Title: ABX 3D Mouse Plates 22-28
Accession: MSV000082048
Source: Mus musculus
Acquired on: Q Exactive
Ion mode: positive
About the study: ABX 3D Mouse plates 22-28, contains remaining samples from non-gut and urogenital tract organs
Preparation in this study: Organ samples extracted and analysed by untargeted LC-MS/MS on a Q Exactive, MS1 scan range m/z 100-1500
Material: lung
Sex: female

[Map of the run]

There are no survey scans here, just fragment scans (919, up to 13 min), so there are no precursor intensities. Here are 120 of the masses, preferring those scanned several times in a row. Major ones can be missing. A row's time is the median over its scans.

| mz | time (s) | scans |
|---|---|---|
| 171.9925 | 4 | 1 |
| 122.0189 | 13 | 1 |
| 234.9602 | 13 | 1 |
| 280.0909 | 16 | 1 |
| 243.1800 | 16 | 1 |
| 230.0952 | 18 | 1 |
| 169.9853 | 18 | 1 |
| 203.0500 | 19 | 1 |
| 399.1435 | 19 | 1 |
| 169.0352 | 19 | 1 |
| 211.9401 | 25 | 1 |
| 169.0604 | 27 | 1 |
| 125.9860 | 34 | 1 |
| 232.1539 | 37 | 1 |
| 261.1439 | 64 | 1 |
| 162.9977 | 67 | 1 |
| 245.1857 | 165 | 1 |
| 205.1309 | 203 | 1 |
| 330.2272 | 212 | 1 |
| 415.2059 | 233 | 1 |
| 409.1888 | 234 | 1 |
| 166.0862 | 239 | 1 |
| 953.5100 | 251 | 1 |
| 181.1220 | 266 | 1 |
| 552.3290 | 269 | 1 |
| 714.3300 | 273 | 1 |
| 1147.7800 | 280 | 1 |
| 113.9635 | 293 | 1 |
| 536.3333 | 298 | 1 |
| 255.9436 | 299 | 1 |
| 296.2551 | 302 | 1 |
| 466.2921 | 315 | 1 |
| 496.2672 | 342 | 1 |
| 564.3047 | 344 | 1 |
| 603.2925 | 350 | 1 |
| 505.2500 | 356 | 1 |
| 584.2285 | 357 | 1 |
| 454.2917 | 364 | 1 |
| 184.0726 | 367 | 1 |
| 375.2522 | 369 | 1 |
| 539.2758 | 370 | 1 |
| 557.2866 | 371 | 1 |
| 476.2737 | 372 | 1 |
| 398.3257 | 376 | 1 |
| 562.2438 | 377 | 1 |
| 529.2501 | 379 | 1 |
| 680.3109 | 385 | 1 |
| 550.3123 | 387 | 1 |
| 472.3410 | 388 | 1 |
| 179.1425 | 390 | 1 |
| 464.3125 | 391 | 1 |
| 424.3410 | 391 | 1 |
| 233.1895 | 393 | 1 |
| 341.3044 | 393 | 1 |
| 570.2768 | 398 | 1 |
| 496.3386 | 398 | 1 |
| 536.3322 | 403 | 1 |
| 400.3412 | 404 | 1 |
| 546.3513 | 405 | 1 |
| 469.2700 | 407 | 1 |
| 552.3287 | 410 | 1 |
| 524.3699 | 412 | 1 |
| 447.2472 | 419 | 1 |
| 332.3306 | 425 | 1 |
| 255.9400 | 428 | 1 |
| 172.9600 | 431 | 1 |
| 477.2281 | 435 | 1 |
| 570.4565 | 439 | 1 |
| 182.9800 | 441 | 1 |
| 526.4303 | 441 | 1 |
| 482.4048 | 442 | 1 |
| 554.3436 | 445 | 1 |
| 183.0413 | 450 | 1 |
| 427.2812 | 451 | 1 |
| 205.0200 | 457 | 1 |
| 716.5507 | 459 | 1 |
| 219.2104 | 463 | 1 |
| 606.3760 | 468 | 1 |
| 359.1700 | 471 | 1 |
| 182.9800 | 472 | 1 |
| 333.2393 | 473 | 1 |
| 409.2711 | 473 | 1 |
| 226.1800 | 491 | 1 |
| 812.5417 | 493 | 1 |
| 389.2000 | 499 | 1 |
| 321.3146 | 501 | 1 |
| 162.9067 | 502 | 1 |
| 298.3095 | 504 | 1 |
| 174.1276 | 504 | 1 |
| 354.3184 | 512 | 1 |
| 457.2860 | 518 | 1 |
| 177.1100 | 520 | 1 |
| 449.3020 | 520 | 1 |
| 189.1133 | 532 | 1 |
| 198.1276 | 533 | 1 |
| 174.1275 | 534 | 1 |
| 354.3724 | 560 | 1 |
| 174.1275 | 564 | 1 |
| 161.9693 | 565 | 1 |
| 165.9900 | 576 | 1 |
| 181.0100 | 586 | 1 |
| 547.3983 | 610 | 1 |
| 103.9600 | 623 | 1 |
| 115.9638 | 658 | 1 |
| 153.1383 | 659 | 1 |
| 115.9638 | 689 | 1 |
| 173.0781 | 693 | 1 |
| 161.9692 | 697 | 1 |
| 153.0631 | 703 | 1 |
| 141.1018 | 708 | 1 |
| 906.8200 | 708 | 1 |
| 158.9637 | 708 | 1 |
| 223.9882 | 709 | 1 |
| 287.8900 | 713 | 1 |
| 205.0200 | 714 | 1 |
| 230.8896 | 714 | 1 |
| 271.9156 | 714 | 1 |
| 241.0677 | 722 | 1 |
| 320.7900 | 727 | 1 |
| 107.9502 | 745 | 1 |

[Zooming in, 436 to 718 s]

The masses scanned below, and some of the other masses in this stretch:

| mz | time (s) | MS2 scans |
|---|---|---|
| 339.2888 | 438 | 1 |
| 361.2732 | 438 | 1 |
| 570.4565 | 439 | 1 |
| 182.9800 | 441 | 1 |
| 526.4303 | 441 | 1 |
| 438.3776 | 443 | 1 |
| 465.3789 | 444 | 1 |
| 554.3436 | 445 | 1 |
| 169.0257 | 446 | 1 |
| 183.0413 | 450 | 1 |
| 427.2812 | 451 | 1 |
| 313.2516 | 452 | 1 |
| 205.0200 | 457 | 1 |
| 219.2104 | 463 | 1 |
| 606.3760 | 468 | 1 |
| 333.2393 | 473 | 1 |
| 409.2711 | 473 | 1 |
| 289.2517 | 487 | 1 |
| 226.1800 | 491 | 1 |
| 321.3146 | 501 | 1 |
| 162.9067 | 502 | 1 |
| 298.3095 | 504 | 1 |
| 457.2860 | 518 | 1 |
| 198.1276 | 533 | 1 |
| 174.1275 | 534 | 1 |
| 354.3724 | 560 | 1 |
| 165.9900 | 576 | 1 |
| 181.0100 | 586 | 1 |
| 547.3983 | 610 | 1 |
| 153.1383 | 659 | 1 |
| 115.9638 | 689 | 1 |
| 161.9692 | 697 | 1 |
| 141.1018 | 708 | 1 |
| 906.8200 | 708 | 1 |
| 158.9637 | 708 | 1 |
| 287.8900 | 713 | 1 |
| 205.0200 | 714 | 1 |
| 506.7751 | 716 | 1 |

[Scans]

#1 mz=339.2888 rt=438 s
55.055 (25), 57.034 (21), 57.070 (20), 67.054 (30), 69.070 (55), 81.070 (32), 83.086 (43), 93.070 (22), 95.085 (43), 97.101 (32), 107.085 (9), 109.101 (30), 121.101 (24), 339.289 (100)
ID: C21H39O3+; most likely C21H40O4 as [M+H-H2O]+. No structure assigned. Likely class: Glycerolipids.
Peaks:
  339.289 C21H39O3+ (precursor)
  121.101 C9H13+
  109.101 C8H13+
  107.085 C8H11+
  97.101 C7H13+
  95.085 C7H11+
  93.070 C7H9+
  83.086 C6H11+
  81.070 C6H9+
  69.070 C5H9+
  67.054 C5H7+
  57.070 C4H9+
  57.034 C3H5O+
  55.055 C4H7+

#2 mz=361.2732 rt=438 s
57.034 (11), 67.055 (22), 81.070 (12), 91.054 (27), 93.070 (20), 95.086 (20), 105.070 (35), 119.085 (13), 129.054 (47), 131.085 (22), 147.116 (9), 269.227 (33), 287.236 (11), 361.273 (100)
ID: Ion formula C23H37O3+; adduct and structure open.
Peaks:
  361.273 C23H37O3+ (precursor)
  287.236 C20H31O+ (C3H6O2 lost)
  269.227 C20H29+ (C3H8O3 lost)
  147.116 C11H15+
  131.085 C10H11+
  129.054 C6H9O3+
  119.085 C9H11+
  105.070 C8H9+
  95.086 C7H11+
  93.070 C7H9+
  91.054 C7H7+
  81.070 C6H9+
  67.055 C5H7+
  57.034 C3H5O+

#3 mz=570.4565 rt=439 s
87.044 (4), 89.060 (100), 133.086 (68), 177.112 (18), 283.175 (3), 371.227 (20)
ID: C29H64NO9+; most likely C29H60O9 as [M+NH4]+. No structure assigned. Likely class: Organooxygen compounds.
Peaks:
  371.227 C16H35O9+
  177.112 C8H17O4+
  133.086 C6H13O3+
  89.060 C4H9O2+
  87.044 C4H7O2+
Structure candidates for C29H60O9 [M+NH4]+, most likely first:
  0.26 CCCCCCCCCCCC(C)OCCOCCOCCOCCOCCOCCOCCOCCO
  0.14 CCCCCCCCCCCCCOCCOCCOCCOCCOCCOCCOCCOCCO
  0.04 CCCCCCCCCCC(CC)OCCOCCOCCOCCOCCOCCOCCOCCO (in silico)
  0.03 CCCCCCC(CCCCCC)OCCOCCOCCOCCOCCOCCOCCOCCO (in silico)
  0.53 none of these

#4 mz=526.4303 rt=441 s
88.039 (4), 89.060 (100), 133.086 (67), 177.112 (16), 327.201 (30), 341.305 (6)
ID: C27H60NO8+; most likely C27H56O8 as [M+NH4]+. No structure assigned. Likely class: Organooxygen compounds.
Peaks:
  327.201 C14H31O8+
Structure candidates for C27H56O8 [M+NH4]+, most likely first:
  0.19 CCCCCCCCCCCCCOCCOCCOCCOCCOCCOCCOCCO
  0.10 CCCCCCCCCCCC(C)OCCOCCOCCOCCOCCOCCOCCO (in silico)
  0.71 none of these

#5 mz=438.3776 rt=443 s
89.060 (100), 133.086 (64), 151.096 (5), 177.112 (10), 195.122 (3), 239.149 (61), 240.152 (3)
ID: C23H52NO6+; most likely C23H48O6 as [M+NH4]+. No structure assigned. Likely class: Organooxygen compounds.
Peaks:
  239.149 C10H23O6+
  151.096 C6H15O4+
Structure candidates for C23H48O6 [M+NH4]+, most likely first:
  0.14 2-[2-[2-[2-(2-tridecoxyethoxy)ethoxy]ethoxy]ethoxy]ethanol, CCCCCCCCCCCCCOCCOCCOCCOCCOCCO
  0.09 CCCCCCCCCCCC(C)OCCOCCOCCOCCOCCO (in silico)
  0.03 CCCCCCCC(CCCCC)OCCOCCOCCOCCOCCO
  0.74 none of these

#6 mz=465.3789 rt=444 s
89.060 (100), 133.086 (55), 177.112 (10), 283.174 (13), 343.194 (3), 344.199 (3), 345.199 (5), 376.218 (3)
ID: C25H53O7+; most likely C25H52O7 as [M+H]+. No structure assigned. Likely class: Organooxygen compounds.
Peaks:
  283.174 C12H27O7+
Structure candidates for C25H52O7 [M+H]+, most likely first:
  0.18 CCCCCCCCCCCCCOCCOCCOCCOCCOCCOCCO
  0.09 CCCCCCCCCCCC(C)OCCOCCOCCOCCOCCOCCO (in silico)
  0.73 none of these

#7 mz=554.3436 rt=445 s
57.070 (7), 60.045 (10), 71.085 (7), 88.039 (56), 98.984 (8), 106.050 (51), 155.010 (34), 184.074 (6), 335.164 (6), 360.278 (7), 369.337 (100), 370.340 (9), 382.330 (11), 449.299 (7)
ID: [M+H]+ of LPS 20:0, C26H52NO9P.
Peaks:
  382.330 C23H44NO3+
  369.337 C23H45O3+
  155.010 C3H8O5P+
  106.050 C3H8NO3+
  98.984 H4O4P+
  88.039 C3H6NO2+
  71.085 C5H11+
  60.045 C2H6NO+
  57.070 C4H9+

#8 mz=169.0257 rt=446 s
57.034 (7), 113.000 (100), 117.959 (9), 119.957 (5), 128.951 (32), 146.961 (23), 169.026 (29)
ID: C4H10O5P+; most likely C4H9O5P as [M+H]+. No structure assigned. Likely class: Organic phosphoric acids and derivatives.
Peaks:
  169.026 C4H10O5P+ (precursor)
  113.000 CH6O4P+ (C3H4O lost)
  57.034 C3H5O+
Structure candidates for C4H9O5P [M+H]+, most likely first:
  0.13 methyl oxiran-2-ylmethyl hydrogen phosphate, COP(=O)(O)OCC1CO1
  0.03 COP1(=O)OCC(O)CO1
  0.84 none of these

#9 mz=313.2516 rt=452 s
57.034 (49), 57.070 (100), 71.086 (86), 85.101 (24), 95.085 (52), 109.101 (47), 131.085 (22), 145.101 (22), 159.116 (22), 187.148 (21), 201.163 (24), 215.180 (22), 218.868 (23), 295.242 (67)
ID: Tentative composition C22H33O+.
Peaks:
  295.242 C22H31+ (H2O lost)
  201.163 C15H21+
  187.148 C14H19+
  159.116 C12H15+
  145.101 C11H13+
  131.085 C10H11+
  109.101 C8H13+
  95.085 C7H11+
  85.101 C6H13+
  71.086 C5H11+
  57.070 C4H9+
  57.034 C3H5O+

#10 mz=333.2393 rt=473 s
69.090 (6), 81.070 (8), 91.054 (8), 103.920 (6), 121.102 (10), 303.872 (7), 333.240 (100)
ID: Ion formula C19H34NaO3+; adduct and structure open. Another ion of the same compound would help confirm this.
Peaks:
  333.240 C19H34NaO3+ (precursor)
  121.102 C9H13+
  91.054 C7H7+
  81.070 C6H9+

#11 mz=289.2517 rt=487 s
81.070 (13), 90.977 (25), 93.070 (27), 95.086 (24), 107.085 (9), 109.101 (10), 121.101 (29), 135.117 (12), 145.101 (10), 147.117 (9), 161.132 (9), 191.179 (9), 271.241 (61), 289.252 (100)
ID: Ion formula C20H33O+; adduct and structure open. Likely class: Fatty Acyls.
Peaks:
  289.252 C20H33O+ (precursor)
  271.241 C20H31+ (H2O lost)
  191.179 C14H23+ (C6H10O lost)
  161.132 C12H17+
  147.117 C11H15+
  145.101 C11H13+
  135.117 C10H15+
  121.101 C9H13+
  109.101 C8H13+
  107.085 C8H11+
  95.086 C7H11+
  93.070 C7H9+
  81.070 C6H9+

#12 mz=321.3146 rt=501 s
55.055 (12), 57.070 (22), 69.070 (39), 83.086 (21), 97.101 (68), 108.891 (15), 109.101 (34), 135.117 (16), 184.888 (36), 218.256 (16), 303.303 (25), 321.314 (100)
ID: [M+H-H2O]+ of FA 22:1, C22H42O2.
Peaks:
  321.314 C22H41O+ (precursor)
  135.117 C10H15+
  109.101 C8H13+
  97.101 C7H13+
  83.086 C6H11+
  69.070 C5H9+
  57.070 C4H9+
  55.055 C4H7+

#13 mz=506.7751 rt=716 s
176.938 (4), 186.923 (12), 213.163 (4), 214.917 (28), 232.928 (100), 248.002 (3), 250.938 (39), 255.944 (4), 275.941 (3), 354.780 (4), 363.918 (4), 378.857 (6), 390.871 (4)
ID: Likely inorganic or metal-containing ion.

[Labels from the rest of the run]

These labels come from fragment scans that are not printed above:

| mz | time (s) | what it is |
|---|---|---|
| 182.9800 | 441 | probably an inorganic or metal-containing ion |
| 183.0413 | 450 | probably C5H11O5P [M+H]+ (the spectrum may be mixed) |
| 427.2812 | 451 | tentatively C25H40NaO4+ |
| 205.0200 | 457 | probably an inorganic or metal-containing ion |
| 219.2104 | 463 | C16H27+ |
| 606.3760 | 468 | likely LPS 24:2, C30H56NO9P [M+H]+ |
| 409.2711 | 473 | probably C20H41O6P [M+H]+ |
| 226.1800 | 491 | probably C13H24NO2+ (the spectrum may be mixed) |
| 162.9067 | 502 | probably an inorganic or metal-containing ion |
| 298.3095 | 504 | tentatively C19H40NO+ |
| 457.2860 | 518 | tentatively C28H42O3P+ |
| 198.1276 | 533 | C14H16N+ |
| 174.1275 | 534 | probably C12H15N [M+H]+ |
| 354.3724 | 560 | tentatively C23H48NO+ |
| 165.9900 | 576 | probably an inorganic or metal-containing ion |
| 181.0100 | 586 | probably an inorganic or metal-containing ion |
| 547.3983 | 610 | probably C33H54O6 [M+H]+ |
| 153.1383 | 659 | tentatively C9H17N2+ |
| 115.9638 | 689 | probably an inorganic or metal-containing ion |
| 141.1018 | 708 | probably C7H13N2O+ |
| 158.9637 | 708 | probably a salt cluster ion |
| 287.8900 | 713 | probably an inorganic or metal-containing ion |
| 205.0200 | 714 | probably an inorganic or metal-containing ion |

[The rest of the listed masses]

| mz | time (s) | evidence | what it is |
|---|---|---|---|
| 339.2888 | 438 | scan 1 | probably C21H40O4 [M+H-H2O]+ |
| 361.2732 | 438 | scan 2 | C23H37O3+ |
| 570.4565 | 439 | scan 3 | probably C29H60O9 [M+NH4]+, in a PEG-type series, so probably a contaminant |
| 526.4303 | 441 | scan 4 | probably C27H56O8 [M+NH4]+, in a PEG-type series, so probably a contaminant |
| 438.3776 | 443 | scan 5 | probably C23H48O6 [M+NH4]+, in a PEG-type series, so probably a contaminant |
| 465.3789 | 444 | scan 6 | probably C25H52O7 [M+H]+ |
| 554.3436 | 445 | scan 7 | LPS 20:0, C26H52NO9P [M+H]+ |
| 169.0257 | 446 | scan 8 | probably C4H9O5P [M+H]+ |
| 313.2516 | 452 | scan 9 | tentatively C22H33O+ |
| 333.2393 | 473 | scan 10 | probably C19H34NaO3+ |
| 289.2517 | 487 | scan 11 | C20H33O+ |
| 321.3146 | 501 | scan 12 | FA 22:1, C22H42O2 [M+H-H2O]+ |
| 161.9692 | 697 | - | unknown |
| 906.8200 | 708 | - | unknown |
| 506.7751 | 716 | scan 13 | probably an inorganic or metal-containing ion |